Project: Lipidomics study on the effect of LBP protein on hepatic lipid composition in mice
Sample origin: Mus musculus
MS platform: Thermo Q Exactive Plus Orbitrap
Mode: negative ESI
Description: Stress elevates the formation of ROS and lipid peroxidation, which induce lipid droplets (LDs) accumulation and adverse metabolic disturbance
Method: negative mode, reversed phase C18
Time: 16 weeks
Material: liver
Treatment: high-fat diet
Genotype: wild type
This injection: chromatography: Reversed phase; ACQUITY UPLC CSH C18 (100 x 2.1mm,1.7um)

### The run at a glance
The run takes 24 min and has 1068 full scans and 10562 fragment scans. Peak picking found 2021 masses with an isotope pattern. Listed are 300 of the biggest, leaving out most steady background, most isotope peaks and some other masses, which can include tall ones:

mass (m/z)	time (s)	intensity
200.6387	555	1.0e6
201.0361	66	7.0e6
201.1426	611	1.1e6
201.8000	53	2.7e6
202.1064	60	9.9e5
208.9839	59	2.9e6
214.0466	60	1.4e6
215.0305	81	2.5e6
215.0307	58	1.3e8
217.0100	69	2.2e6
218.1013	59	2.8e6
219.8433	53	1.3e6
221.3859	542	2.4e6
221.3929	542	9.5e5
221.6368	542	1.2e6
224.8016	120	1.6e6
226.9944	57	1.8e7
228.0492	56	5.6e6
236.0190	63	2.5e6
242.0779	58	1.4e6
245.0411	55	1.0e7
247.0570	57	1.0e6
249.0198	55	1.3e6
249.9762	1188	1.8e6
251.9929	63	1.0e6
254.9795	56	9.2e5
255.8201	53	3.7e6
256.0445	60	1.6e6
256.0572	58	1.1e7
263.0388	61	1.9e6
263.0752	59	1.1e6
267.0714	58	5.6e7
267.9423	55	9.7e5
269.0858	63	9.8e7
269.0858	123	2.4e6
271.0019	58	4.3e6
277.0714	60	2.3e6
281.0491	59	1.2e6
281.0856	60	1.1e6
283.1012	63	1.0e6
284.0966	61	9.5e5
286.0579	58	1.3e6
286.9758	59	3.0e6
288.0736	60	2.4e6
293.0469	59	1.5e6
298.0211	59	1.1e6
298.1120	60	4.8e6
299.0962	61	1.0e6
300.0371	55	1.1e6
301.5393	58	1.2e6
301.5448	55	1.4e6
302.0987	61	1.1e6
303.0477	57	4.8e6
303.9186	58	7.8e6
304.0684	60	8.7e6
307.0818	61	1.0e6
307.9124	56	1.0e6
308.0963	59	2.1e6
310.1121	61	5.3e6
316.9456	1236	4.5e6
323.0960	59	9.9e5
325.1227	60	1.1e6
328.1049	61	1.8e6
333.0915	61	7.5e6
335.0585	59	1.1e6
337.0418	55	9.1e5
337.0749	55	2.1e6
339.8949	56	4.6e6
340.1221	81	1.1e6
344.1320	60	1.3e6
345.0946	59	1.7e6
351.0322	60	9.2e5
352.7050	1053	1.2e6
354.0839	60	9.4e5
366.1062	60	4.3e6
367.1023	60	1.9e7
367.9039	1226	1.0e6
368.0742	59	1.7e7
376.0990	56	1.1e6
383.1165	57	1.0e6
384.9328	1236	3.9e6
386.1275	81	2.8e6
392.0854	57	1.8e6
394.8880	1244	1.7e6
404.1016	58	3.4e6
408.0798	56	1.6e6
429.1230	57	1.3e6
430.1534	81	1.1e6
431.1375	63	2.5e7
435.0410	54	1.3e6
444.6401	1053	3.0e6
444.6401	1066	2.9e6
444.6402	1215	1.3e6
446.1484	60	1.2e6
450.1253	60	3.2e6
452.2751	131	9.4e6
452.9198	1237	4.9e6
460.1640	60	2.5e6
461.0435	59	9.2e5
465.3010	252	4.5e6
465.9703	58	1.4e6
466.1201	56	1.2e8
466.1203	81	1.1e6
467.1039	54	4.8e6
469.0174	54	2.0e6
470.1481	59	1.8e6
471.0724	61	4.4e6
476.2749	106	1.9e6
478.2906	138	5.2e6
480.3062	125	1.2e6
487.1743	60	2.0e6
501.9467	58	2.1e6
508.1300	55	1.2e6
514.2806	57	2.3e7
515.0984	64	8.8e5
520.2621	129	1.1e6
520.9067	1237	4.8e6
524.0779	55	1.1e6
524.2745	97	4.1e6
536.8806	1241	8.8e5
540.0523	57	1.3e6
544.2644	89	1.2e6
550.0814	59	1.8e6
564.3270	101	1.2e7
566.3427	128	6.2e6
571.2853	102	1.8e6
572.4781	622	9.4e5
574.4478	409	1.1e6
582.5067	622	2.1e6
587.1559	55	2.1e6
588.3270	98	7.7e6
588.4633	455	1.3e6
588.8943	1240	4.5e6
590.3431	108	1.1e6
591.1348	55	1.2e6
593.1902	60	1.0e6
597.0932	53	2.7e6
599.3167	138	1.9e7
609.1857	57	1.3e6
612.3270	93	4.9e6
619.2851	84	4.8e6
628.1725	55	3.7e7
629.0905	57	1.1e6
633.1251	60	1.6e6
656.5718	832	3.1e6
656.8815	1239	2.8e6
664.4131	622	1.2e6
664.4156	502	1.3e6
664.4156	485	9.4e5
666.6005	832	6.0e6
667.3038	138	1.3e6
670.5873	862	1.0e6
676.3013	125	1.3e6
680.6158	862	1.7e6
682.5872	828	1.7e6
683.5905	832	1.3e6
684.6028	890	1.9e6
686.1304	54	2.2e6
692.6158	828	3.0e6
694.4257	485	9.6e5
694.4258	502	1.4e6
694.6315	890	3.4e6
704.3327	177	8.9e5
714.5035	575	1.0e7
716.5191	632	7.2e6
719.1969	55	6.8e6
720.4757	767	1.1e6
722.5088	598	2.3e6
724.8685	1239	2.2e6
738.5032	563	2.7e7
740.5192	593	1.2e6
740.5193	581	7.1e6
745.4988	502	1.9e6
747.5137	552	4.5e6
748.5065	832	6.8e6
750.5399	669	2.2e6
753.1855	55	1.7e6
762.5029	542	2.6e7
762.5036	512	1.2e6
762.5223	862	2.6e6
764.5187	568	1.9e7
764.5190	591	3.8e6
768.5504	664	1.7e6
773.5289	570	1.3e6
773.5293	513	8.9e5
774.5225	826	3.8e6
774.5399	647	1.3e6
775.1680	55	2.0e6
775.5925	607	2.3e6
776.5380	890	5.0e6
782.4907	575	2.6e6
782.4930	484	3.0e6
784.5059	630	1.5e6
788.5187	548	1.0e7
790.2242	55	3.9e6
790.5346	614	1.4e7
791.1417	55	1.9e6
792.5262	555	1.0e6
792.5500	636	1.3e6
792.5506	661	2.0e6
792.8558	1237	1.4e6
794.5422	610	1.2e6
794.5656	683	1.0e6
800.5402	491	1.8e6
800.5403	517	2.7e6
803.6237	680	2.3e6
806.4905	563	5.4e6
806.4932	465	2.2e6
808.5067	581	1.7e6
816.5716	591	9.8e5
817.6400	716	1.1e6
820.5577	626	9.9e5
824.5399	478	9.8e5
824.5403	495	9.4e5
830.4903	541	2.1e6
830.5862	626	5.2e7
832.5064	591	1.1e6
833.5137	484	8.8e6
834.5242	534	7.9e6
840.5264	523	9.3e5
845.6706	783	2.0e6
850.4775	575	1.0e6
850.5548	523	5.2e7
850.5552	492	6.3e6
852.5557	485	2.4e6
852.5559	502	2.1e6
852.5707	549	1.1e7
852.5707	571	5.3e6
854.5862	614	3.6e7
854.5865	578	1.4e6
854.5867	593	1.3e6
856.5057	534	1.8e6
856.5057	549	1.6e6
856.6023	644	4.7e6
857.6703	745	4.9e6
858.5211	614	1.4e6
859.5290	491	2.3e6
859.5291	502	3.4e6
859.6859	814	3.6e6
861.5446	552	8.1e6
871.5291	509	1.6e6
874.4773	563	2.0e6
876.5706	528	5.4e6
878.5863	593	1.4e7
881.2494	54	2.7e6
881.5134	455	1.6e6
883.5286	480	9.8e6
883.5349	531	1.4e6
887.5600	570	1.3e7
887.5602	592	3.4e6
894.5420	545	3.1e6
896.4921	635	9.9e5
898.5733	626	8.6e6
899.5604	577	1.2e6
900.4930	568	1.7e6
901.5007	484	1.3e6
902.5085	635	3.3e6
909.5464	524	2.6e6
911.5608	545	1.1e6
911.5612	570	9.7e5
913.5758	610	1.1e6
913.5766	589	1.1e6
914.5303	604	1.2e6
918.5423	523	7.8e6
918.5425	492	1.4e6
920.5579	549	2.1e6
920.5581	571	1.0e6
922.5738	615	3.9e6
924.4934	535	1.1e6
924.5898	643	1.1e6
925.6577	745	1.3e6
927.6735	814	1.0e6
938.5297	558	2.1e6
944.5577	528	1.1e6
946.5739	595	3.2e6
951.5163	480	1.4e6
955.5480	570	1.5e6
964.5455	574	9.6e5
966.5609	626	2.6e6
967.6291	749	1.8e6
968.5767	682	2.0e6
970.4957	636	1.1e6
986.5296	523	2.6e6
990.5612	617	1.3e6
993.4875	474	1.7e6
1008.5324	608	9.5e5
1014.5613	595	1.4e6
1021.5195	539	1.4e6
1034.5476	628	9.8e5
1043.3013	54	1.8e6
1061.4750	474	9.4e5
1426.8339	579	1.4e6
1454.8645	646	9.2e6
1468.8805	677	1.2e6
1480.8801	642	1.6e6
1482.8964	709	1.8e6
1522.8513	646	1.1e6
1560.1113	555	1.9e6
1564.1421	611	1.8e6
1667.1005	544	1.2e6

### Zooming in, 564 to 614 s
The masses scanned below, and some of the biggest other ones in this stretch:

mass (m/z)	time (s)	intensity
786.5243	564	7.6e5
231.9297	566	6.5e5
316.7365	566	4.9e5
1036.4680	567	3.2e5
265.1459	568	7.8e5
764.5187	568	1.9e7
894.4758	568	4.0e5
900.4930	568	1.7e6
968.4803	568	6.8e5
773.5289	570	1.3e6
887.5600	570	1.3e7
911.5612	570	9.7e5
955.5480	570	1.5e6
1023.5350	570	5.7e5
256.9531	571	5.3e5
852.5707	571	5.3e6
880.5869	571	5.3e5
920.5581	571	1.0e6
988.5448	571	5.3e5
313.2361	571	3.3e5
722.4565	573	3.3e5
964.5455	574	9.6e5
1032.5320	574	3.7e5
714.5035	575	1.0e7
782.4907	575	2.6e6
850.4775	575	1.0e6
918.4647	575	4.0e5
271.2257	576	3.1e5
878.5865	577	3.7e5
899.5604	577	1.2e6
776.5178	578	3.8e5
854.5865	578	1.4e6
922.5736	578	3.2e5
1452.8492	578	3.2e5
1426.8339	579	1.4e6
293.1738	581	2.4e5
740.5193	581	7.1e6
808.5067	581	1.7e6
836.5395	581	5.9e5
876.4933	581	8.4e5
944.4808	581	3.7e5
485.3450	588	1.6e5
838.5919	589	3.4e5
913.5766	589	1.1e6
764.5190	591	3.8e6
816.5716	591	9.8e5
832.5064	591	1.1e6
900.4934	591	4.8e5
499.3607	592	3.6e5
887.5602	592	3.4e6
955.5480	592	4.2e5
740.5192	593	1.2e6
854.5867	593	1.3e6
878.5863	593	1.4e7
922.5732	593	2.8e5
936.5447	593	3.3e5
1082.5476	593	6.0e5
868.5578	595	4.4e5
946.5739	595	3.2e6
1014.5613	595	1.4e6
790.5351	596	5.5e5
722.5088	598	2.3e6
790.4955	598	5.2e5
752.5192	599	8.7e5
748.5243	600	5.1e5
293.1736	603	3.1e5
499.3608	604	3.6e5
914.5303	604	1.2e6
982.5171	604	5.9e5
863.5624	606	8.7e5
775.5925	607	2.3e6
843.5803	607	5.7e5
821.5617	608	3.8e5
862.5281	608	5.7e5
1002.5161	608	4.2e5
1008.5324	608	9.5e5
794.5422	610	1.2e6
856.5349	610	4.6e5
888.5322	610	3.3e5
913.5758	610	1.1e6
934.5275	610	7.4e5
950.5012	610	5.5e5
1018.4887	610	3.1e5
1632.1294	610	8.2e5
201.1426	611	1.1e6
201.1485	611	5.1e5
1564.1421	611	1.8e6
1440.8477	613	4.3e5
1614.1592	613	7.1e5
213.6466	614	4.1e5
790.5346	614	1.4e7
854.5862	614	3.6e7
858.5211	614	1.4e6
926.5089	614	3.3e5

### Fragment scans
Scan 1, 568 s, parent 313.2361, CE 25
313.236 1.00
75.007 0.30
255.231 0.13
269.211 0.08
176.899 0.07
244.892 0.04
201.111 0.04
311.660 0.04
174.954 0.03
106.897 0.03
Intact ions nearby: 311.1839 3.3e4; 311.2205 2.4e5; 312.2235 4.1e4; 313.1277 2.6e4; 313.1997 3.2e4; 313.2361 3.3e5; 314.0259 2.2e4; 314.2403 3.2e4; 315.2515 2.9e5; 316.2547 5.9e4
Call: Tentative composition C18H33O4-.

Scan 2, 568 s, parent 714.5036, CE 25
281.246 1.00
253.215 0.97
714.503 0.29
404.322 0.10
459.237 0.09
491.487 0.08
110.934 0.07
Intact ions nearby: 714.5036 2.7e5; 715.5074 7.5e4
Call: C39H73NO8P-; most likely C39H74NO8P as [M-H]-. No structure assigned.
Fragment ions: m/z 253.215 C16H29O2-; m/z 281.246 C18H33O2-; m/z 714.503 C39H73NO8P- precursor

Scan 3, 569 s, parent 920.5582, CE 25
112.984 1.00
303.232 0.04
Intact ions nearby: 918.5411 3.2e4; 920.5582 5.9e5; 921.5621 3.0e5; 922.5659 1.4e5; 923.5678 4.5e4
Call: Ion formula C48H84NNaO12P-; adduct and structure open. This ion alone may not settle the call.
Fragment ions: m/z 112.984 C2H2NaO4-

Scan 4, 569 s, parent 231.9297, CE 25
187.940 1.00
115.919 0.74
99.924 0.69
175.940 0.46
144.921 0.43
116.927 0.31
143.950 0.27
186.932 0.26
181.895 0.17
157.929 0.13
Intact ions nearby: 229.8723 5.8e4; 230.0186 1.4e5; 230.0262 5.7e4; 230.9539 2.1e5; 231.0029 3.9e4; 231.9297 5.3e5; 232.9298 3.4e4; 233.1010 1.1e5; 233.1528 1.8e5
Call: Likely inorganic or metal-containing ion.

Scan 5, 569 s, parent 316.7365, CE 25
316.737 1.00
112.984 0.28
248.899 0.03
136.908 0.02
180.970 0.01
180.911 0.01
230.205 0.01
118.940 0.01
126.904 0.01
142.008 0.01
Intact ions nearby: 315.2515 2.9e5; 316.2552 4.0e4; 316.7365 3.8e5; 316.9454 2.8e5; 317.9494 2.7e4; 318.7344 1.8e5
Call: Likely inorganic or metal-containing ion.

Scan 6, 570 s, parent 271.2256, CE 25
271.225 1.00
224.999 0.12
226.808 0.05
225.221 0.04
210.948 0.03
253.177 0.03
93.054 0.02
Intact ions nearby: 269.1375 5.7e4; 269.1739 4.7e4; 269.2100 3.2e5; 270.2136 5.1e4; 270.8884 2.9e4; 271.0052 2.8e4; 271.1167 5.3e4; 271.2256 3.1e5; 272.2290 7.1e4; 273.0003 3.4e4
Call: Tentative composition C16H31O3-. This scan alone may not settle the call.

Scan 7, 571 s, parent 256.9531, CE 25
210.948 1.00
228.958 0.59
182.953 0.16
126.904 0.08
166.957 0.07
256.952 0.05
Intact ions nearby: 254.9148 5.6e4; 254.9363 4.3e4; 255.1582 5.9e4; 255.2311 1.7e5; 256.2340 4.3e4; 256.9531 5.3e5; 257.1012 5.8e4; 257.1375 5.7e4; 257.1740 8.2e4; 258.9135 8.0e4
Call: Likely inorganic or metal-containing ion.

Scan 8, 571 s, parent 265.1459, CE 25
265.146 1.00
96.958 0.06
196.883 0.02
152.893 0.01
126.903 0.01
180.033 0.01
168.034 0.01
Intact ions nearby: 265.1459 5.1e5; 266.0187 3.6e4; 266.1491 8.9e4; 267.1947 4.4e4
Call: Likely inorganic or metal-containing ion.

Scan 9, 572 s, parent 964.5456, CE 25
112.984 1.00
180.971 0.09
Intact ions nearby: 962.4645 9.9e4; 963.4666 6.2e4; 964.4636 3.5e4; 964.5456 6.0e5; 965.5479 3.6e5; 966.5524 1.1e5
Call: Tentative composition C49H82F3NO12P-. This ion alone may not settle the call.
Fragment ions: m/z 180.971 CH4F2O6P-

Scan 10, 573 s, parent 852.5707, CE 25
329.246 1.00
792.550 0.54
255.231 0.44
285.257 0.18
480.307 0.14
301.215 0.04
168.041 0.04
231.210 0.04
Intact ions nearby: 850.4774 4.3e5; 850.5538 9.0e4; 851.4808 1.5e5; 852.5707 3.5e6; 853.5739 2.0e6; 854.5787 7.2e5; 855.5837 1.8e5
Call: The fragments point to phosphatidylcholine: PC 16:0_22:5, C46H82NO8P, [M+HCOO]-.
Fragment ions: m/z 255.231 C16H31O2-; m/z 285.257 C21H33-; m/z 329.246 C22H33O2-; m/z 480.307 C23H47NO7P-; m/z 792.550 C45H79NO8P-

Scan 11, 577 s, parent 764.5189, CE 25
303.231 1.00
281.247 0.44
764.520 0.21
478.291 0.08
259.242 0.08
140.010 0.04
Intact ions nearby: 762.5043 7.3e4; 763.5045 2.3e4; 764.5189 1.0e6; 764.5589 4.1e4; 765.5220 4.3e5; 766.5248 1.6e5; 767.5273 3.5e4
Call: Lipid: PE 18:1_20:4 (C43H76NO8P, [M-H]-).
Fragment ions: m/z 281.247 C18H33O2-; m/z 303.231 C20H31O2-; m/z 478.291 C23H45NO7P-; m/z 764.520 C43H75NO8P- precursor

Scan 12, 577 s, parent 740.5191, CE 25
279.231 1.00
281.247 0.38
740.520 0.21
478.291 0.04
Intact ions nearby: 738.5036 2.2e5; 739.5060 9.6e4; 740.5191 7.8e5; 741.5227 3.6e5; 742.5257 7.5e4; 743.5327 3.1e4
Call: phosphatidylethanolamine; PE 18:1_18:2; C41H76NO8P; [M-H]-.
Fragment ions: m/z 279.231 C18H31O2-; m/z 281.247 C18H33O2-; m/z 740.520 C41H75NO8P- precursor

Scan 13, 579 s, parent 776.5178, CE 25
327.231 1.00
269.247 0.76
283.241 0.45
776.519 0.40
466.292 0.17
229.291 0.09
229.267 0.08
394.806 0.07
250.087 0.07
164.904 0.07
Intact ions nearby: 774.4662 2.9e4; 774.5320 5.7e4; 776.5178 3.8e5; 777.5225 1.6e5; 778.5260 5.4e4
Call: C44H75NO8P-; most likely C44H76NO8P as [M-H]-. No structure assigned. Likely class: Glycerophospholipids.
Fragment ions: m/z 269.247 C17H33O2-; m/z 283.241 C21H31-; m/z 327.231 C22H31O2-; m/z 466.292 C29H40NO4-; m/z 776.519 C44H75NO8P- precursor

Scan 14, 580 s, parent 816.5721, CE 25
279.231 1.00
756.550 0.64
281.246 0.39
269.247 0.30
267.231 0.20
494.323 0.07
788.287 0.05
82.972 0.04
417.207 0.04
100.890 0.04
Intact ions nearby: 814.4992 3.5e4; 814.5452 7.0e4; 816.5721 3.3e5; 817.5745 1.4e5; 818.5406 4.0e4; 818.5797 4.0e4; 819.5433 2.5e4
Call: Lipid: PC 35:2 (C43H82NO8P, [M+HCOO]-).
Fragment ions: m/z 267.231 C17H31O2-; m/z 269.247 C17H33O2-; m/z 279.231 C18H31O2-; m/z 281.246 C18H33O2-; m/z 494.323 C24H49NO7P-; m/z 756.550 C42H79NO8P-

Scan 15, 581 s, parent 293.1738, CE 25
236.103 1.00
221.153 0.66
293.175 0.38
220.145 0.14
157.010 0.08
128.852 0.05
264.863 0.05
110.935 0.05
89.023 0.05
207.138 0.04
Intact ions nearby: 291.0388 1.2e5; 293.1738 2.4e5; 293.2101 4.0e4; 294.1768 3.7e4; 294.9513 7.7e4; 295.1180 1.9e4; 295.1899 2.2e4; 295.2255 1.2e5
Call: Ion formula C17H25O4-; adduct and structure open.
Fragment ions: m/z 89.023 C3H5O3-; m/z 207.138 C13H19O2-; m/z 220.145 C14H20O2-•; m/z 221.153 C14H21O2-; m/z 236.103 C13H16O4-•; m/z 293.175 C17H25O4- precursor

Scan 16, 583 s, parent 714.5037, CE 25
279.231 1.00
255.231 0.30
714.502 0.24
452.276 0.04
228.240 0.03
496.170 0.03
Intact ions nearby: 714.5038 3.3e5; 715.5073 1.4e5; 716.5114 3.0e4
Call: Lipid: PE 16:0_18:2 (C39H74NO8P, [M-H]-). Double-bond positions are not determined.
Fragment ions: m/z 255.231 C16H31O2-; m/z 279.231 C18H31O2-; m/z 714.502 C39H73NO8P- precursor

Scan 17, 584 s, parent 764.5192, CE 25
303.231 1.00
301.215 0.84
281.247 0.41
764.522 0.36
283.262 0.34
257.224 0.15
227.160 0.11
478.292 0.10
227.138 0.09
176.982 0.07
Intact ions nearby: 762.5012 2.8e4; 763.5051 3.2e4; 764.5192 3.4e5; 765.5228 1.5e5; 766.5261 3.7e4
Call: [M-H]- of PE 38:5, C43H76NO8P (rule-based lipid annotation). Only the total of carbons and double bonds is known.
Fragment ions: m/z 283.262 C18H35O2-; m/z 301.215 C20H29O2-; m/z 303.231 C20H31O2-; m/z 764.522 C43H75NO8P- precursor

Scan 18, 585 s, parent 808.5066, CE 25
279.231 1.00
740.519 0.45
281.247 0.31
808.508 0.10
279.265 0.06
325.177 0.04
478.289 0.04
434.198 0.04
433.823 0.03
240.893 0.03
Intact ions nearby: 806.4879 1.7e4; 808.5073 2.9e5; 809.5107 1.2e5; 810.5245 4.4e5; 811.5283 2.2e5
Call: Comes out with scan 12, and together they fit one molecule, C41H76NO8P, as [M-H]- there and [M-H+HCOONa]- here. That would make the ion C42H76NNaO10P-.
Fragment ions: m/z 279.231 C18H31O2-; m/z 279.265 C17H36NaO-; m/z 281.247 C18H33O2-; m/z 325.177 C21H25O3-; m/z 740.519 C41H75NO8P-; m/z 808.508 C42H76NNaO10P- precursor

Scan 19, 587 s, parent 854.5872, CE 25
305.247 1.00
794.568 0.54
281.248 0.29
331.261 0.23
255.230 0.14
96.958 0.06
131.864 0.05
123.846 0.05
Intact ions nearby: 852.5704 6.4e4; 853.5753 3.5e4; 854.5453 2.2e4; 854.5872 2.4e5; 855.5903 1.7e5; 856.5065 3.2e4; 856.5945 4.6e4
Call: PC 38:4, C46H84NO8P, [M+HCOO]-; phosphatidylcholine by its class-specific fragments.
Fragment ions: m/z 255.230 C16H31O2-; m/z 305.247 C20H33O2-; m/z 331.261 C22H35O2-

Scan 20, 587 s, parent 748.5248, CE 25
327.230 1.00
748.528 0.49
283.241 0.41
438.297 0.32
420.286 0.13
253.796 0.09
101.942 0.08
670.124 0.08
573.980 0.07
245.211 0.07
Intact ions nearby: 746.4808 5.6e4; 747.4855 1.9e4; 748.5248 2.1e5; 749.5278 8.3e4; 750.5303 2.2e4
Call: C43H75NO7P-; most likely C43H76NO7P as [M-H]-. No structure assigned.
Fragment ions: m/z 245.211 C14H29O3-; m/z 283.241 C21H31-; m/z 327.230 C22H31O2-; m/z 420.286 C21H43NO5P-; m/z 438.297 C28H40NO3-; m/z 748.528 C43H75NO7P- precursor

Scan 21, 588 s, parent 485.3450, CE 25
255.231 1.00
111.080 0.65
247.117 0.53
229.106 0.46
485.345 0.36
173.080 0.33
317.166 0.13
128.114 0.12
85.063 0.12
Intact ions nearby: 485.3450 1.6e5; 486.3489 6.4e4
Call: Ion formula C27H49O7-; adduct and structure open. Likely class: Glycerolipids.
Fragment ions: m/z 111.080 C7H11O-; m/z 173.080 C8H13O4-; m/z 229.106 C11H17O5-; m/z 247.117 C11H19O6-; m/z 255.231 C16H31O2-; m/z 485.345 C27H49O7- precursor

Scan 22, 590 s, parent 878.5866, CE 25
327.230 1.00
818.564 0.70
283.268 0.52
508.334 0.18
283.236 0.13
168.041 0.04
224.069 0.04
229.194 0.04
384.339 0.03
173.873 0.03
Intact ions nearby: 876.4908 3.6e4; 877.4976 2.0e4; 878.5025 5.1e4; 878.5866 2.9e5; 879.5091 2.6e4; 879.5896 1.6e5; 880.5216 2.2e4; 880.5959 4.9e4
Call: C49H85NO10P-; most likely C48H84NO8P as [M+HCOO]-. No structure assigned.
Fragment ions: m/z 168.041 C4H11NO4P-; m/z 224.069 C14H10NO2-; m/z 229.194 C17H25-; m/z 327.230 C22H31O2-; m/z 818.564 C47H81NO8P-

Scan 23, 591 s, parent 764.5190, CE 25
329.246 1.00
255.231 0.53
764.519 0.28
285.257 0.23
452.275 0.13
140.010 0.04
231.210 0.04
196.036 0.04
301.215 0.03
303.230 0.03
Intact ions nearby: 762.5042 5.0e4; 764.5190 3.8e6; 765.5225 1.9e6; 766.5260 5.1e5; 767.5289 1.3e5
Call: phosphatidylethanolamine; PE 16:0_22:5; C43H76NO8P; [M-H]-.
Fragment ions: m/z 140.010 C2H7NO4P-; m/z 255.231 C16H31O2-; m/z 285.257 C21H33-; m/z 329.246 C22H33O2-; m/z 452.275 C21H43NO7P-; m/z 764.519 C43H75NO8P- precursor

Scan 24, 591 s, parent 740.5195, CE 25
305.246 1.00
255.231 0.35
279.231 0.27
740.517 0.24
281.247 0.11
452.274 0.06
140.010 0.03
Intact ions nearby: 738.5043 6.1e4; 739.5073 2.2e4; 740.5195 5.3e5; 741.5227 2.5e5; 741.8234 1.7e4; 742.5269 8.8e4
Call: [M-H]- of PE 16:0_20:3, C41H76NO8P (rule-based lipid annotation).
Fragment ions: m/z 255.231 C16H31O2-; m/z 279.231 C18H31O2-; m/z 281.247 C18H33O2-; m/z 305.246 C20H33O2-; m/z 452.274 C21H43NO7P-; m/z 740.517 C41H75NO8P- precursor

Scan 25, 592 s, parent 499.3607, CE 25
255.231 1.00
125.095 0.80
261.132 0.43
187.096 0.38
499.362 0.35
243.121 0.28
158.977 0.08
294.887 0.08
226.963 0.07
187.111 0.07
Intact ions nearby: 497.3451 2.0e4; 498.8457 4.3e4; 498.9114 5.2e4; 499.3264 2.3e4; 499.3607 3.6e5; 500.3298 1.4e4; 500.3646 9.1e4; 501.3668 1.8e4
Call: Ion formula C28H51O7-; adduct and structure open. Likely class: Glycerolipids.
Fragment ions: m/z 125.095 C8H13O-; m/z 187.096 C9H15O4-; m/z 187.111 C13H15O-; m/z 255.231 C16H31O2-; m/z 261.132 C12H21O6-; m/z 499.362 C28H51O7- precursor

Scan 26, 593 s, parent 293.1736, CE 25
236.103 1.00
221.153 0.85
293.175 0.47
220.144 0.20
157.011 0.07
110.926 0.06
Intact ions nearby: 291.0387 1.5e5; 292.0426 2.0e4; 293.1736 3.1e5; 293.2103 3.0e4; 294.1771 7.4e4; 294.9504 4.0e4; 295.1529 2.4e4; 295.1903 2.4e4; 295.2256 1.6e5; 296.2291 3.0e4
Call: C17H25O4-; most likely C17H26O4 as [M-H]-. No structure assigned.
Structure candidates for C17H26O4 [M-H]-, most likely first: CC(C)(C)C1=CC(O)(CCC(=O)O)C=C(C(C)(C)C)C1=O 0.37; CCOC(=O)C1=CC(O)(C(C)(C)C)C(=O)C(C(C)(C)C)=C1 0.04; (3,5-ditert-butyl-4-hydroxyphenyl) 3-hydroxypropanoate, CC(C)(C)c1cc(OC(=O)CCO)cc(C(C)(C)C)c1O 0.04; not listed 0.55
Fragment ions: m/z 220.144 C14H20O2-•; m/z 221.153 C14H21O2-; m/z 236.103 C13H16O4-•; m/z 293.175 C17H25O4- precursor

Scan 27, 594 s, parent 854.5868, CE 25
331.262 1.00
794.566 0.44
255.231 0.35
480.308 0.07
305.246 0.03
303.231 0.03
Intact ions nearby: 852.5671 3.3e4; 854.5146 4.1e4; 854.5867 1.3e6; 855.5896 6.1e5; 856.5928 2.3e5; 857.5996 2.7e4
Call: Level 3: PC 16:0_22:4 | C46H84NO8P | [M+HCOO]-.
Fragment ions: m/z 255.231 C16H31O2-; m/z 331.262 C22H35O2-; m/z 794.566 C45H81NO8P-

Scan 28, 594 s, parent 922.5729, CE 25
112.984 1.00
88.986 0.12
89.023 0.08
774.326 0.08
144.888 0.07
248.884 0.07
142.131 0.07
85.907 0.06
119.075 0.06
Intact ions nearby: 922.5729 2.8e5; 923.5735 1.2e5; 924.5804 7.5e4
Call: Elutes with scan 27, and the two masses fit one molecule, C46H84NO8P, as [M+HCOO]- there and [M+HCOO+HCOONa]- here. So this ion is probably C48H86NNaO12P-.
Fragment ions: m/z 112.984 C2H2NaO4-

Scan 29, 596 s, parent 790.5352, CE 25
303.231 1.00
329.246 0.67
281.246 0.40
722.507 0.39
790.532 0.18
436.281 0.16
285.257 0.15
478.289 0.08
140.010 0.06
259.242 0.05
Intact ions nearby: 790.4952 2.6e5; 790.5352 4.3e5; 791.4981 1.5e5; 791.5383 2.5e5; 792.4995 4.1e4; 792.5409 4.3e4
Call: phosphatidylethanolamine; PE 18:1_22:5; C45H78NO8P; [M-H]-.
Fragment ions: m/z 140.010 C2H7NO4P-; m/z 281.246 C18H33O2-; m/z 285.257 C21H33-; m/z 303.231 C20H31O2-; m/z 329.246 C22H33O2-; m/z 478.289 C23H45NO7P-; m/z 722.507 C41H73NO7P-; m/z 790.532 C45H77NO8P- precursor

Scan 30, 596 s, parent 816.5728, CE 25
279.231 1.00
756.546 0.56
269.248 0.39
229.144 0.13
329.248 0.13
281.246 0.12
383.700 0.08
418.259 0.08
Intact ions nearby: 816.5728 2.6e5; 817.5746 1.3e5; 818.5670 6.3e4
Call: phosphatidylcholine; PC 17:0_18:2; C43H82NO8P; [M+HCOO]-. Double-bond positions are not determined.
Fragment ions: m/z 229.144 C15H19NO-•; m/z 279.231 C18H31O2-; m/z 281.246 C18H33O2-

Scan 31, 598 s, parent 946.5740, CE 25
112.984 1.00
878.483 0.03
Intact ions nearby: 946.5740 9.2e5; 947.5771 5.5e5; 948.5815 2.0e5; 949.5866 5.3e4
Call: Elutes with scan 22, and the two masses fit one molecule, C48H84NO8P, as [M+HCOO]- there and [M+HCOO+HCOONa]- here. That would make the ion C50H86NNaO12P-.
Fragment ions: m/z 112.984 C2H2NaO4-

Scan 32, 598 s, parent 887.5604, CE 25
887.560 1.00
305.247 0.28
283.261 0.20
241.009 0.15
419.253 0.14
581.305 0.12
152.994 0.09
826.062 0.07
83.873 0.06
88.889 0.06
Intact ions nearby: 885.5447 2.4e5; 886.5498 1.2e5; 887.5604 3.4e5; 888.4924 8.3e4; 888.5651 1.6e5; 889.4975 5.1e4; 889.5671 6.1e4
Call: [M-H]- of PI 18:0_20:3, C47H85O13P (rule-based lipid annotation).
Fragment ions: m/z 152.994 C3H6O5P-; m/z 241.009 C6H10O8P-; m/z 283.261 C18H35O2-; m/z 305.247 C20H33O2-; m/z 419.253 C21H40O6P-; m/z 581.305 C27H50O11P-; m/z 887.560 C47H84O13P- precursor

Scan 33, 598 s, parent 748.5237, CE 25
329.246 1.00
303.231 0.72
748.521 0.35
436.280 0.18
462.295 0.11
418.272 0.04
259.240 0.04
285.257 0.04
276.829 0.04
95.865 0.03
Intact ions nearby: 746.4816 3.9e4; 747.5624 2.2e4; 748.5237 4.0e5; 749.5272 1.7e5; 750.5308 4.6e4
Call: C43H75NO7P-; most likely C43H76NO7P as [M-H]-. No structure assigned.
Fragment ions: m/z 303.231 C20H31O2-; m/z 329.246 C22H33O2-; m/z 436.280 C21H43NO6P-; m/z 462.295 C23H45NO6P-; m/z 748.521 C43H75NO7P- precursor

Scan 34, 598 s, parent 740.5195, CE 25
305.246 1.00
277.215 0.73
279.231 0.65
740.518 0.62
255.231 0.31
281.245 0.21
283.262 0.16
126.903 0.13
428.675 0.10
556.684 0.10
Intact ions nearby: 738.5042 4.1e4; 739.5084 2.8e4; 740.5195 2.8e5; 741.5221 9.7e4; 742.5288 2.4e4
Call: C41H75NO8P-; most likely C41H76NO8P as [M-H]-. No structure assigned. Likely class: Glycerophospholipids.
Fragment ions: m/z 255.231 C16H31O2-; m/z 277.215 C18H29O2-; m/z 279.231 C18H31O2-; m/z 283.262 C18H35O2-; m/z 305.246 C20H33O2-; m/z 740.518 C41H75NO8P- precursor

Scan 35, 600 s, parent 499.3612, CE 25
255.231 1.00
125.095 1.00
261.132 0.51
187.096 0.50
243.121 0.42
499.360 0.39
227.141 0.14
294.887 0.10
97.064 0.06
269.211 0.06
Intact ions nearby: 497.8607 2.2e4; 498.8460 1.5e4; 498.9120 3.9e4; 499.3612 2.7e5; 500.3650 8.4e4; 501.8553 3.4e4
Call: Ion formula C28H51O7-; adduct and structure open.
Fragment ions: m/z 125.095 C8H13O-; m/z 187.096 C9H15O4-; m/z 227.141 C16H19O-; m/z 243.121 C12H19O5-; m/z 255.231 C16H31O2-; m/z 261.132 C12H21O6-; m/z 269.211 C16H29O3-; m/z 499.360 C28H51O7- precursor

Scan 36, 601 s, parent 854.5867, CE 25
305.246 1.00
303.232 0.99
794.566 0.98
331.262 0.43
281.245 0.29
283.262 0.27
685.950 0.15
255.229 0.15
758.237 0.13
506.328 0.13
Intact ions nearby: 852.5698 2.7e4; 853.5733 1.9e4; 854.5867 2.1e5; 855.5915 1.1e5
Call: Level 3: PC 38:4 | C46H84NO8P | [M+HCOO]-. Only the total of carbons and double bonds is known.
Fragment ions: m/z 283.262 C18H35O2-; m/z 305.246 C20H33O2-; m/z 331.262 C22H35O2-; m/z 794.566 C45H81NO8P-

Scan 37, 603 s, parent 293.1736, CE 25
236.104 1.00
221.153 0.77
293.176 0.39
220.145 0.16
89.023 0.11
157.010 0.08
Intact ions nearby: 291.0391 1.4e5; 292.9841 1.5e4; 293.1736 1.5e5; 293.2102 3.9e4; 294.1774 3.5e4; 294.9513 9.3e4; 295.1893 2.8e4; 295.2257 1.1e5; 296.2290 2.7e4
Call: C17H25O4-; most likely C17H26O4 as [M-H]-. No structure assigned.
Structure candidates for C17H26O4 [M-H]-, most likely first: CC(C)(C)C1=CC(O)(CCC(=O)O)C=C(C(C)(C)C)C1=O 0.37; CCOC(=O)C1=CC(O)(C(C)(C)C)C(=O)C(C(C)(C)C)=C1 0.04; (3,5-ditert-butyl-4-hydroxyphenyl) 3-hydroxypropanoate, CC(C)(C)c1cc(OC(=O)CCO)cc(C(C)(C)C)c1O 0.04; not listed 0.55
Fragment ions: m/z 89.023 C3H5O3-; m/z 220.145 C14H20O2-•; m/z 221.153 C14H21O2-; m/z 236.104 C13H16O4-•; m/z 293.176 C17H25O4- precursor

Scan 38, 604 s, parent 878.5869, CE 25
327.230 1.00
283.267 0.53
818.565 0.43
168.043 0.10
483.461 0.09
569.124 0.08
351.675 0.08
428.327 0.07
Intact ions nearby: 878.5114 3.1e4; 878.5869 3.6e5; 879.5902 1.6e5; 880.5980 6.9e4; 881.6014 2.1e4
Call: C49H85NO10P-; most likely C48H84NO8P as [M+HCOO]-. No structure assigned.
Fragment ions: m/z 168.043 C4H11NO4P-; m/z 327.230 C22H31O2-; m/z 428.327 C24H47NO3P-; m/z 818.565 C47H81NO8P-

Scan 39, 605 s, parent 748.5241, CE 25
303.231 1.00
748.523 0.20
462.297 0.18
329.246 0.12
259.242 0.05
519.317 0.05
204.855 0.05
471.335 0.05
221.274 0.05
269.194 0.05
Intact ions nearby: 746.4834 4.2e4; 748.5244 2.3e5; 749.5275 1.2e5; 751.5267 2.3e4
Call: C43H75NO7P-; most likely C43H76NO7P as [M-H]-. No structure assigned.
Fragment ions: m/z 259.242 C19H31-; m/z 303.231 C20H31O2-; m/z 329.246 C22H33O2-; m/z 462.297 C23H45NO6P-; m/z 748.523 C43H75NO7P- precursor

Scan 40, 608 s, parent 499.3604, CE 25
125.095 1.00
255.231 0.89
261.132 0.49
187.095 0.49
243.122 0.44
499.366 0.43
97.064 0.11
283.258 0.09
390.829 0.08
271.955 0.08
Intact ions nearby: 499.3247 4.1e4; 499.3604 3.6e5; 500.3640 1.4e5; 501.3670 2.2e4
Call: Ion formula C28H51O7-; adduct and structure open. Likely class: Glycerolipids.
Fragment ions: m/z 97.064 C6H9O-; m/z 125.095 C8H13O-; m/z 187.095 C9H15O4-; m/z 243.122 C12H19O5-; m/z 255.231 C16H31O2-; m/z 261.132 C12H21O6-

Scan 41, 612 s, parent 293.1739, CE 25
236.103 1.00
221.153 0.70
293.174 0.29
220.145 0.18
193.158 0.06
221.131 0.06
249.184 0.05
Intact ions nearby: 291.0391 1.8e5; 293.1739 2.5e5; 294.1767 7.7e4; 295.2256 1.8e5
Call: Ion formula C17H25O4-; adduct and structure open.
Fragment ions: m/z 193.158 C13H21O-; m/z 220.145 C14H20O2-•; m/z 221.153 C14H21O2-; m/z 236.103 C13H16O4-•; m/z 249.184 C16H25O2-; m/z 293.174 C17H25O4- precursor

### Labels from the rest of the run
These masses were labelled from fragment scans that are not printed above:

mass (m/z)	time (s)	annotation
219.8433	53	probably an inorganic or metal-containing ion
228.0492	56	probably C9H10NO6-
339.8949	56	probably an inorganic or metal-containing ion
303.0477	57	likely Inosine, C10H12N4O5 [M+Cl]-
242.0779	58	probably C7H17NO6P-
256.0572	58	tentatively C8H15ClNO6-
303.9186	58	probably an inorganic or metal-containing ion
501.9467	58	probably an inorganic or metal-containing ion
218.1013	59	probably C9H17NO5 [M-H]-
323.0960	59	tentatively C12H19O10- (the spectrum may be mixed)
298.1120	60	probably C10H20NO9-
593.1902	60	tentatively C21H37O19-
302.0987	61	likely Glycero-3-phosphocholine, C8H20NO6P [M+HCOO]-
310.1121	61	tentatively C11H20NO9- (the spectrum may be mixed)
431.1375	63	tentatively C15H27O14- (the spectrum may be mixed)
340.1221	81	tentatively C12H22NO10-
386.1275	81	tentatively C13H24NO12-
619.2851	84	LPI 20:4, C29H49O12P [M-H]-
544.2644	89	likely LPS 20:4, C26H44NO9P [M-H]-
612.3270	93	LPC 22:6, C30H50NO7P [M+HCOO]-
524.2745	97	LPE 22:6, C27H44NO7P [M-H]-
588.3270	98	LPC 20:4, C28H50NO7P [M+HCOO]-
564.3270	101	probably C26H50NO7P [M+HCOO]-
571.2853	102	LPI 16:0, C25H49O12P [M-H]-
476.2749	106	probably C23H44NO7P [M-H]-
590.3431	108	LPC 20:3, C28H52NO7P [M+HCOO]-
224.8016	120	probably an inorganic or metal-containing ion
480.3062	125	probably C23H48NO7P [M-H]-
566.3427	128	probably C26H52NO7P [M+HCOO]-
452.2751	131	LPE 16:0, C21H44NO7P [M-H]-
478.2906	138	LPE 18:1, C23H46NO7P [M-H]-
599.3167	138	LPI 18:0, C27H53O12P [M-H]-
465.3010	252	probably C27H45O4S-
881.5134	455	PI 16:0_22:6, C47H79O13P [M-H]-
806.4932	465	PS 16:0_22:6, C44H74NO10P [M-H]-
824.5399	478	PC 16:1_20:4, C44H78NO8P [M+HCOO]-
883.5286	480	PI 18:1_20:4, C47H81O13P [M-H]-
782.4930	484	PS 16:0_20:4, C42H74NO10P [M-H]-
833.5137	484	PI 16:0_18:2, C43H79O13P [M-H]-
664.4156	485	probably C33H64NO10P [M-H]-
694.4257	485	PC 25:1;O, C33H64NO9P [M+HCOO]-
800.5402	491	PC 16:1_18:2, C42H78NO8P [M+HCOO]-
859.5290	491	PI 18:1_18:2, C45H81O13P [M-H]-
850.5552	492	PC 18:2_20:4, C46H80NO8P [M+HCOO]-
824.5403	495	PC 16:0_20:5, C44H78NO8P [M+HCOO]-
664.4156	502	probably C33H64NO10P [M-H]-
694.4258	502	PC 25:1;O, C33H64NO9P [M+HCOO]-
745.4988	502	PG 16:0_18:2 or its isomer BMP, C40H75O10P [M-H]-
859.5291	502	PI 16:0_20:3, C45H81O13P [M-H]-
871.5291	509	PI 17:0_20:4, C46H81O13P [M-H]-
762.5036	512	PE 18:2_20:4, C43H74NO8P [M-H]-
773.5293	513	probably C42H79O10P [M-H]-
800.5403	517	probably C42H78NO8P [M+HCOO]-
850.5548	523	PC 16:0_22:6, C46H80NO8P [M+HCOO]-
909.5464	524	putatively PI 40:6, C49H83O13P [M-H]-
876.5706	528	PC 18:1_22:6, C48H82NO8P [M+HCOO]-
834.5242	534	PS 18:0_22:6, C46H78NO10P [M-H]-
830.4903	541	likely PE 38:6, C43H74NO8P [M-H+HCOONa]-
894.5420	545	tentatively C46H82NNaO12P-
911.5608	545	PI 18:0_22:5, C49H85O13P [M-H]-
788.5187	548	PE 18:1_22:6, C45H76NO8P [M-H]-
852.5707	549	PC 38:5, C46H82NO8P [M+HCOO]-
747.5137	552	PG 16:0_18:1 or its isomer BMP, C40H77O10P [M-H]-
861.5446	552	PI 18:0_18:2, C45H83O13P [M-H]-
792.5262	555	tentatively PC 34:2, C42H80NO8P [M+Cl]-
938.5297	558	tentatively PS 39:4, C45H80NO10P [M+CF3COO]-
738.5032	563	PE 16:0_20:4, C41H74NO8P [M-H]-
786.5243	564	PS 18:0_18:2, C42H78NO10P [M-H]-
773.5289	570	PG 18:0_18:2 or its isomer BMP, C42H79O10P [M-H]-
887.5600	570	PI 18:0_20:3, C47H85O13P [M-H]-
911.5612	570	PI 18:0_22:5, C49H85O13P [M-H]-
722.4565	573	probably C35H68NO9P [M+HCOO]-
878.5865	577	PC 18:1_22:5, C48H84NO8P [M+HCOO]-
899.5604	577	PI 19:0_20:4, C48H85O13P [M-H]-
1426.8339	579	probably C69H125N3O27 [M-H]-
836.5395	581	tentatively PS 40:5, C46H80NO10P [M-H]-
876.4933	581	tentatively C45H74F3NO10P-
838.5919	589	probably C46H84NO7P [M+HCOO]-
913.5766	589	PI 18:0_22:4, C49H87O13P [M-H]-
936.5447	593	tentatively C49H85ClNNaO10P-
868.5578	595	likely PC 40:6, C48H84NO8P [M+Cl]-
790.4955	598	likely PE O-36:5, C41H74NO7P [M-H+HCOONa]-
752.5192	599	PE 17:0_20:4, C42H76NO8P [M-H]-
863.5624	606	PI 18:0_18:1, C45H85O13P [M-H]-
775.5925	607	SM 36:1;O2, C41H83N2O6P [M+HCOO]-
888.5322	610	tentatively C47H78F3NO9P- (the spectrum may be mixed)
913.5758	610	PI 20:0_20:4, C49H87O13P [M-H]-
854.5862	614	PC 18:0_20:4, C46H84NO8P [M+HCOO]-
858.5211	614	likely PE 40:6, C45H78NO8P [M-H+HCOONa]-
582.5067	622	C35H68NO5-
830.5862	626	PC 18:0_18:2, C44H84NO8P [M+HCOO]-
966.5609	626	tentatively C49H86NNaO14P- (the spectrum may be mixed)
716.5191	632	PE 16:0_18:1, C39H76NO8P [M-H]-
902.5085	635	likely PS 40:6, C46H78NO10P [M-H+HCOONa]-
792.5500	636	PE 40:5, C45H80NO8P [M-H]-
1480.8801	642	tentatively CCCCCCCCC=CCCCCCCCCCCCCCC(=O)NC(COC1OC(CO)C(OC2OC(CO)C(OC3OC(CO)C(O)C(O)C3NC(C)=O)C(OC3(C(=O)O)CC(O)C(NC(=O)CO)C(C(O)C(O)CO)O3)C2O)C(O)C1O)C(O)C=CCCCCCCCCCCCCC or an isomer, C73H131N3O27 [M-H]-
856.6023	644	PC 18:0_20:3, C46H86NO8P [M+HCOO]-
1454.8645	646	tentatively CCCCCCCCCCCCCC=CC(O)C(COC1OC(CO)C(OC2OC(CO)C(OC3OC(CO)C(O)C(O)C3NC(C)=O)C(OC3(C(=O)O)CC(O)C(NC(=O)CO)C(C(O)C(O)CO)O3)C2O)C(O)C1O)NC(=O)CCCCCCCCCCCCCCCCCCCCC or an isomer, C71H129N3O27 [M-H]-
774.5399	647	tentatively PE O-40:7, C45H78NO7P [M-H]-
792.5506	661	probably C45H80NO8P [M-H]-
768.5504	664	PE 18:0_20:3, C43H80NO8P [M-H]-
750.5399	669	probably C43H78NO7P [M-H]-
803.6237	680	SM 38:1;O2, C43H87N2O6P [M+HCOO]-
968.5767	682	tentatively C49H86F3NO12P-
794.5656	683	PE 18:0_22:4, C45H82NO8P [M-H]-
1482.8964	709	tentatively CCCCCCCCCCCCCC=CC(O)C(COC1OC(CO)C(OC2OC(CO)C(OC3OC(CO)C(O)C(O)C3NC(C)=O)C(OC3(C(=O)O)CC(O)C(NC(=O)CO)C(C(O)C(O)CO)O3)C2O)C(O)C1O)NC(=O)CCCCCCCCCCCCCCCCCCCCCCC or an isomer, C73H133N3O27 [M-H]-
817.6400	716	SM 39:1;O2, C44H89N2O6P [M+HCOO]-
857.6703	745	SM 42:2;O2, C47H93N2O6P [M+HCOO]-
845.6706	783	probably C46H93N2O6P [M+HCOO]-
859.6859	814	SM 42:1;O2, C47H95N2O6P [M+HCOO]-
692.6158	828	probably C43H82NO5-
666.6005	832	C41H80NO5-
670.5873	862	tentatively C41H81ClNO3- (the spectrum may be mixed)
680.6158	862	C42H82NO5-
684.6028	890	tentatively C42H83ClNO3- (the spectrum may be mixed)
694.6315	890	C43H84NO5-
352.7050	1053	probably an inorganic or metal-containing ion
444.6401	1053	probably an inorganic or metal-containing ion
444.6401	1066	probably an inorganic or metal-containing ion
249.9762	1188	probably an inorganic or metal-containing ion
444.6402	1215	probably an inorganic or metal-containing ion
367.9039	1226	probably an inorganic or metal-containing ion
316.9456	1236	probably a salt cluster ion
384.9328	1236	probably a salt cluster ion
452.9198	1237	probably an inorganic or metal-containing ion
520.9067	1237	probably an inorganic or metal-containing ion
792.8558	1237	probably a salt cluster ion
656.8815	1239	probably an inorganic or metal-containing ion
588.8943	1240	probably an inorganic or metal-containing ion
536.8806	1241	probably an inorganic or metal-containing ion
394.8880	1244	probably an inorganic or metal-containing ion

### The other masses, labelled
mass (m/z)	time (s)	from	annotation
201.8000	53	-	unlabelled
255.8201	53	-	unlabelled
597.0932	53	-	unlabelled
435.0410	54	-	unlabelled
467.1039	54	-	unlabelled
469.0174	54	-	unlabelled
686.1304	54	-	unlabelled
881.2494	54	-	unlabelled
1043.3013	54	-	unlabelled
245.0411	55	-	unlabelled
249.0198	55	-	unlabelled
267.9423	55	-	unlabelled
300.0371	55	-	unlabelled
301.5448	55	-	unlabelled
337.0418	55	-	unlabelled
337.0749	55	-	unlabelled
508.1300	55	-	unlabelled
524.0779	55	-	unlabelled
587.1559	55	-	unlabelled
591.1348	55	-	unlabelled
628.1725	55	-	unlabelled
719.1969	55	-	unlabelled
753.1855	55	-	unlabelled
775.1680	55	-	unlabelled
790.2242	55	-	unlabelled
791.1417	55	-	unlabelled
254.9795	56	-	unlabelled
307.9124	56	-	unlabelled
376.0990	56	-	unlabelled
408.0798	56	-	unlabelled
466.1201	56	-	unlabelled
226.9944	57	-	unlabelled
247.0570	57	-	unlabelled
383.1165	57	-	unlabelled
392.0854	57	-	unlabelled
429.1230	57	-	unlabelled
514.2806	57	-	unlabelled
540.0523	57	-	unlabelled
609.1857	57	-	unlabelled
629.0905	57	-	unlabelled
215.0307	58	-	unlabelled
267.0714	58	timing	probably [M-H]- of the molecule that gives 303.0477 (likely Inosine)
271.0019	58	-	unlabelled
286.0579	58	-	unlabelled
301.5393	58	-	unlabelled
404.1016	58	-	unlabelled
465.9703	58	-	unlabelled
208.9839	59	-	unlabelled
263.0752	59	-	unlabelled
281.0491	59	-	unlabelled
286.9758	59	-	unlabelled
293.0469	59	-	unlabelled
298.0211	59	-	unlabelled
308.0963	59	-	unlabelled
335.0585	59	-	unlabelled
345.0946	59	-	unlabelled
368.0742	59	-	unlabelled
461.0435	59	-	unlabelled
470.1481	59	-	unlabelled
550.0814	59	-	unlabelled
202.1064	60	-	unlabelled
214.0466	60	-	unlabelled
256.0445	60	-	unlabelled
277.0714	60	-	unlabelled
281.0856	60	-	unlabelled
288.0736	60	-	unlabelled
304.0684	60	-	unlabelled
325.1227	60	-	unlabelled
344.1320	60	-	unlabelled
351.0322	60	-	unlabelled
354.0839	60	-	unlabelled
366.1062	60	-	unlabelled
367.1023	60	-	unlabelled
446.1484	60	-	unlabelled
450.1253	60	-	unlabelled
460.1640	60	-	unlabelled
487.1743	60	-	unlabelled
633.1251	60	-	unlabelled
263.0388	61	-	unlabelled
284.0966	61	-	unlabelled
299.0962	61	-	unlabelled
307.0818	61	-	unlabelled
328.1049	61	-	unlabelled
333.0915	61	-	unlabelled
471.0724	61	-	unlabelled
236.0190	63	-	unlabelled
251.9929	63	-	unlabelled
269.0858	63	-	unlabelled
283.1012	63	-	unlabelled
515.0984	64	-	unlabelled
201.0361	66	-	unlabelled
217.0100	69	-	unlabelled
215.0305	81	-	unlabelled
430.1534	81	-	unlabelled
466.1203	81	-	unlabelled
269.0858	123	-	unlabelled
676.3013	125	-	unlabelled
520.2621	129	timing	probably [M-H+HCOONa]- of the molecule that gives 452.2751 (LPE 16:0)
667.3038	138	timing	probably [M-H+HCOONa]- of the molecule that gives 599.3167 (LPI 18:0)
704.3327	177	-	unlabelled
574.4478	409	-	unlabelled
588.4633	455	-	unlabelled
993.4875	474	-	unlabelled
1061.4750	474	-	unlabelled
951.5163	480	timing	probably [M-H+HCOONa]- of the molecule that gives 883.5286 (PI 18:1_20:4)
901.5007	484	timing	probably [M-H+HCOONa]- of the molecule that gives 833.5137 (PI 16:0_18:2)
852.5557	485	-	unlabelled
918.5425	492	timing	probably [M+HCOO+HCOONa]- of the molecule that gives 850.5552 (PC 18:2_20:4)
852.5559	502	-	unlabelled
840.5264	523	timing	probably [M+Cl]- of the molecule that gives 850.5548 (PC 16:0_22:6)
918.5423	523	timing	probably [M+HCOO+HCOONa]- of the molecule that gives 850.5548 (PC 16:0_22:6)
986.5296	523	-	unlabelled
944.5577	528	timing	probably [M+HCOO+HCOONa]- of the molecule that gives 876.5706 (PC 18:1_22:6)
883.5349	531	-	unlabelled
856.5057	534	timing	probably [M+Na-2H]- of the molecule that gives 834.5242 (PS 18:0_22:6)
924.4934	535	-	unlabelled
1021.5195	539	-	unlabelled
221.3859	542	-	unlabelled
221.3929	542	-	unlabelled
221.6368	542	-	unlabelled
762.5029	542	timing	probably [M-H]- of the molecule that gives 830.4903 (likely PE 38:6)
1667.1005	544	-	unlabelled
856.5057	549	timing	probably [M-H+HCOONa]- of the molecule that gives 788.5187 (PE 18:1_22:6)
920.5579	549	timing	probably [M+HCOO+HCOONa]- of the molecule that gives 852.5707 (PC 38:5)
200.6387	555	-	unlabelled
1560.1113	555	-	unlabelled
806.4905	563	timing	probably [M-H+HCOONa]- of the molecule that gives 738.5032 (PE 16:0_20:4)
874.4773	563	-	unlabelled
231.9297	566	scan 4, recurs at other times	probably an inorganic or metal-containing ion (perhaps background, or a peak's tail)
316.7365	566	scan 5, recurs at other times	probably an inorganic or metal-containing ion (perhaps background, or a peak's tail)
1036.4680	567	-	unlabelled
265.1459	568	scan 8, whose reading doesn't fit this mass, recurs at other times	unlabelled (perhaps background, or a peak's tail)
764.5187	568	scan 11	PE 18:1_20:4, C43H76NO8P [M-H]-
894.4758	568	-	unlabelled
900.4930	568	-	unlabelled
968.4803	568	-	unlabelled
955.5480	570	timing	probably [M-H+HCOONa]- of the molecule that gives 887.5600 (PI 18:0_20:3)
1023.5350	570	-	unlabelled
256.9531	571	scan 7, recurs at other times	probably an inorganic or metal-containing ion (perhaps background, or a peak's tail)
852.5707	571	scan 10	PC 16:0_22:5, C46H82NO8P [M+HCOO]-
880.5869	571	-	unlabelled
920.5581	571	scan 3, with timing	probably [M+HCOO+HCOONa]- of the molecule that gives 852.5707 (PC 16:0_22:5)
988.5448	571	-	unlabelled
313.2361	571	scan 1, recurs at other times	tentatively C18H33O4- (perhaps background, or a peak's tail)
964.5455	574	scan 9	tentatively C49H82F3NO12P-
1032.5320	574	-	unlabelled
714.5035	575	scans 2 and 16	PE 16:0_18:2, C39H74NO8P [M-H]-
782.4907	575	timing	probably [M-H+HCOONa]- of the molecule that gives 714.5035 (PE 16:0_18:2)
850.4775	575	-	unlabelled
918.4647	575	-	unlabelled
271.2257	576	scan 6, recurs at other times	tentatively C16H31O3- (perhaps background, or a peak's tail)
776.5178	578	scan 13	probably C44H76NO8P [M-H]-
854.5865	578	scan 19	PC 38:4, C46H84NO8P [M+HCOO]-
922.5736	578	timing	probably [M+HCOO+HCOONa]- of the molecule that gives 854.5865 (PC 38:4)
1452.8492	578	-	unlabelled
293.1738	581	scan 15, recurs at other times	C17H25O4- (perhaps background, or a peak's tail)
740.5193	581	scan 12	PE 18:1_18:2, C41H76NO8P [M-H]-
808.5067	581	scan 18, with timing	probably [M-H+HCOONa]- of the molecule that gives 740.5193 (PE 18:1_18:2)
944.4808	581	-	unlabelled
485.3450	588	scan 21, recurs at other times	C27H49O7- (perhaps background, or a peak's tail)
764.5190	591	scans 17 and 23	PE 38:5, C43H76NO8P [M-H]-
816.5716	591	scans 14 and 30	PC 35:2, C43H82NO8P [M+HCOO]-
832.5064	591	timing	probably [M-H+HCOONa]- of the molecule that gives 764.5190 (PE 38:5)
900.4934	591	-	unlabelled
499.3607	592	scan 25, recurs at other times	C28H51O7- (perhaps background, or a peak's tail)
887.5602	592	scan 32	PI 18:0_20:3, C47H85O13P [M-H]-
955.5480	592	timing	probably [M-H+HCOONa]- of the molecule that gives 887.5602 (PI 18:0_20:3)
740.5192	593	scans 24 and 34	PE 16:0_20:3, C41H76NO8P [M-H]-
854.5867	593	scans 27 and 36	PC 16:0_22:4, C46H84NO8P [M+HCOO]-
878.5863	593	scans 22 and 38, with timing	probably [M+HCOO]- of the molecule that gives 868.5578 (likely PC 40:6)
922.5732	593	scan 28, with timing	probably [M+HCOO+HCOONa]- of the molecule that gives 854.5867 (PC 16:0_22:4)
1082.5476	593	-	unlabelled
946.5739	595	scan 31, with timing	probably C50H86NNaO12P-, though it may just be [M+CF3COO]- of the molecule that gives 868.5578 (likely PC 40:6)
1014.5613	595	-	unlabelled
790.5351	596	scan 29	PE 18:1_22:5, C45H78NO8P [M-H]-
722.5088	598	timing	probably [M-H]- of the molecule that gives 790.4955 (likely PE O-36:5)
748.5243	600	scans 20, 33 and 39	probably C43H76NO7P [M-H]-
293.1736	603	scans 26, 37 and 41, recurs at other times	probably C17H26O4 [M-H]- (perhaps background, or a peak's tail)
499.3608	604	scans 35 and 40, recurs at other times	C28H51O7- (perhaps background, or a peak's tail)
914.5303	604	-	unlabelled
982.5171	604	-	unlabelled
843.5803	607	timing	probably [M+HCOO+HCOONa]- of the molecule that gives 775.5925 (SM 36:1;O2)
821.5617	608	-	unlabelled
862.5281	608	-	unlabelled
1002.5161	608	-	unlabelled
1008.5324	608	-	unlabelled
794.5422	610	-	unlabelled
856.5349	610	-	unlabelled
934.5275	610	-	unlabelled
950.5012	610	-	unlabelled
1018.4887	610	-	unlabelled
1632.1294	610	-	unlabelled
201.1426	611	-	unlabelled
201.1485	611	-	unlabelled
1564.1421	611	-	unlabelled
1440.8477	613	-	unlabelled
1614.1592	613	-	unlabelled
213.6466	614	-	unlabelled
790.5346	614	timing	probably [M-H]- of the molecule that gives 858.5211 (likely PE 40:6)
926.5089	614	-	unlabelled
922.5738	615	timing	probably [M+HCOO+HCOONa]- of the molecule that gives 854.5862 (PC 18:0_20:4)
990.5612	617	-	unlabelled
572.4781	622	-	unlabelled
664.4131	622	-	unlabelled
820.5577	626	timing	probably [M+Cl]- of the molecule that gives 830.5862 (PC 18:0_18:2)
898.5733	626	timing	probably [M+HCOO+HCOONa]- of the molecule that gives 830.5862 (PC 18:0_18:2)
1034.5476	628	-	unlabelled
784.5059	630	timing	probably [M-H+HCOONa]- of the molecule that gives 716.5191 (PE 16:0_18:1)
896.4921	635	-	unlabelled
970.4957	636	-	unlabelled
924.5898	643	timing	probably [M+HCOO+HCOONa]- of the molecule that gives 856.6023 (PC 18:0_20:3)
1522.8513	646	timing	probably [M-H+HCOONa]- of the molecule that gives 1454.8645 (C71H129N3O27)
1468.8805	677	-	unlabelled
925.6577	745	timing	probably [M+HCOO+HCOONa]- of the molecule that gives 857.6703 (SM 42:2;O2)
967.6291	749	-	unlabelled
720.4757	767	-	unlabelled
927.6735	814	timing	probably [M+HCOO+HCOONa]- of the molecule that gives 859.6859 (SM 42:1;O2)
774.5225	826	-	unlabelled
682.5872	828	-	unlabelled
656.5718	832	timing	probably [M+Cl]- of the molecule that gives 666.6005 (C40H79NO3)
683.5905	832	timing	probably [M+NO3]- of the molecule that gives 666.6005 (C40H79NO3)
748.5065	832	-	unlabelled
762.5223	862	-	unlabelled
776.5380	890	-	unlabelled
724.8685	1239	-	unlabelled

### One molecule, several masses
- At 57 s, 2 masses probably come from one molecule, likely Inosine (C10H12N4O5): 303.0477 [M+Cl]- and 267.0714 [M-H]-.
- At 131 s, 2 masses probably come from one molecule, LPE 16:0 (C21H44NO7P): 452.2751 [M-H]- and 520.2621 [M-H+HCOONa]-.
- At 138 s, 2 masses probably come from one molecule, LPI 18:0 (C27H53O12P): 599.3167 [M-H]- and 667.3038 [M-H+HCOONa]-.
- At 480 s, 2 masses probably come from one molecule, PI 18:1_20:4 (C47H81O13P): 883.5286 [M-H]- and 951.5163 [M-H+HCOONa]-.
- At 484 s, 2 masses probably come from one molecule, PI 16:0_18:2 (C43H79O13P): 833.5137 [M-H]- and 901.5007 [M-H+HCOONa]-.
- At 492 s, 2 masses probably come from one molecule, PC 18:2_20:4 (C46H80NO8P): 850.5552 [M+HCOO]- and 918.5425 [M+HCOO+HCOONa]-.
- At 523 s, 3 masses probably come from one molecule, PC 16:0_22:6 (C46H80NO8P): 850.5548 [M+HCOO]-, 840.5264 [M+Cl]- and 918.5423 [M+HCOO+HCOONa]-.
- At 528 s, 2 masses probably come from one molecule, PC 18:1_22:6 (C48H82NO8P): 876.5706 [M+HCOO]- and 944.5577 [M+HCOO+HCOONa]-.
- At 534 s, 2 masses probably come from one molecule, PS 18:0_22:6 (C46H78NO10P): 834.5242 [M-H]- and 856.5057 [M+Na-2H]-.
- At 541 s, 2 masses probably come from one molecule, likely PE 38:6 (C43H74NO8P): 830.4903 [M-H+HCOONa]- and 762.5029 [M-H]-.
- At 548 s, 2 masses probably come from one molecule, PE 18:1_22:6 (C45H76NO8P): 788.5187 [M-H]- and 856.5057 [M-H+HCOONa]-.
- At 549 s, 2 masses probably come from one molecule, PC 38:5 (C46H82NO8P): 852.5707 [M+HCOO]- and 920.5579 [M+HCOO+HCOONa]-.
- At 563 s, 2 masses probably come from one molecule, PE 16:0_20:4 (C41H74NO8P): 738.5032 [M-H]- and 806.4905 [M-H+HCOONa]-.
- At 570 s, 2 masses probably come from one molecule, PI 18:0_20:3 (C47H85O13P): 887.5600 [M-H]- and 955.5480 [M-H+HCOONa]-.
- At 571 s, 2 masses probably come from one molecule, PC 16:0_22:5 (C46H82NO8P): 852.5707 [M+HCOO]- and 920.5581 [M+HCOO+HCOONa]-.
- At 575 s, 2 masses probably come from one molecule, PE 16:0_18:2 (C39H74NO8P): 714.5035 [M-H]- and 782.4907 [M-H+HCOONa]-.
- At 578 s, 2 masses probably come from one molecule, PC 38:4 (C46H84NO8P): 854.5865 [M+HCOO]- and 922.5736 [M+HCOO+HCOONa]-.
- At 581 s, 2 masses probably come from one molecule, PE 18:1_18:2 (C41H76NO8P): 740.5193 [M-H]- and 808.5067 [M-H+HCOONa]-.
- At 591 s, 2 masses probably come from one molecule, PE 38:5 (C43H76NO8P): 764.5190 [M-H]- and 832.5064 [M-H+HCOONa]-.
- At 592 s, 2 masses probably come from one molecule, PI 18:0_20:3 (C47H85O13P): 887.5602 [M-H]- and 955.5480 [M-H+HCOONa]-.
- At 593 s, 2 masses probably come from one molecule, PC 16:0_22:4 (C46H84NO8P): 854.5867 [M+HCOO]- and 922.5732 [M+HCOO+HCOONa]-.
- At 595 s, 2 masses probably come from one molecule, likely PC 40:6 (C48H84NO8P): 868.5578 [M+Cl]- and 878.5863 [M+HCOO]-.
- At 598 s, 2 masses probably come from one molecule, likely PE O-36:5 (C41H74NO7P): 790.4955 [M-H+HCOONa]- and 722.5088 [M-H]-.
- At 607 s, 2 masses probably come from one molecule, SM 36:1;O2 (C41H83N2O6P): 775.5925 [M+HCOO]- and 843.5803 [M+HCOO+HCOONa]-.
- At 614 s, 2 masses probably come from one molecule, PC 18:0_20:4 (C46H84NO8P): 854.5862 [M+HCOO]- and 922.5738 [M+HCOO+HCOONa]-.
- At 614 s, 2 masses probably come from one molecule, likely PE 40:6 (C45H78NO8P): 858.5211 [M-H+HCOONa]- and 790.5346 [M-H]-.
- At 626 s, 3 masses probably come from one molecule, PC 18:0_18:2 (C44H84NO8P): 830.5862 [M+HCOO]-, 820.5577 [M+Cl]- and 898.5733 [M+HCOO+HCOONa]-.
- At 632 s, 2 masses probably come from one molecule, PE 16:0_18:1 (C39H76NO8P): 716.5191 [M-H]- and 784.5059 [M-H+HCOONa]-.
- At 644 s, 2 masses probably come from one molecule, PC 18:0_20:3 (C46H86NO8P): 856.6023 [M+HCOO]- and 924.5898 [M+HCOO+HCOONa]-.
- At 646 s, 2 masses probably come from one molecule, tentatively CCCCCCCCCCCCCC=CC(O)C(COC1OC(CO)C(OC2OC(CO)C(OC3OC(CO)C(O)C(O)C3NC(C)=O)C(OC3(C(=O)O)CC(O)C(NC(=O)CO)C(C(O)C(O)CO)O3)C2O)C(O)C1O)NC(=O)CCCCCCCCCCCCCCCCCCCCC or an isomer (C71H129N3O27): 1454.8645 [M-H]- and 1522.8513 [M-H+HCOONa]-.
- At 745 s, 2 masses probably come from one molecule, SM 42:2;O2 (C47H93N2O6P): 857.6703 [M+HCOO]- and 925.6577 [M+HCOO+HCOONa]-.
- At 814 s, 2 masses probably come from one molecule, SM 42:1;O2 (C47H95N2O6P): 859.6859 [M+HCOO]- and 927.6735 [M+HCOO+HCOONa]-.
- At 832 s, 3 masses probably come from one molecule, C40H79NO3: 666.6005 [M+HCOO]-, 656.5718 [M+Cl]- and 683.5905 [M+NO3]-.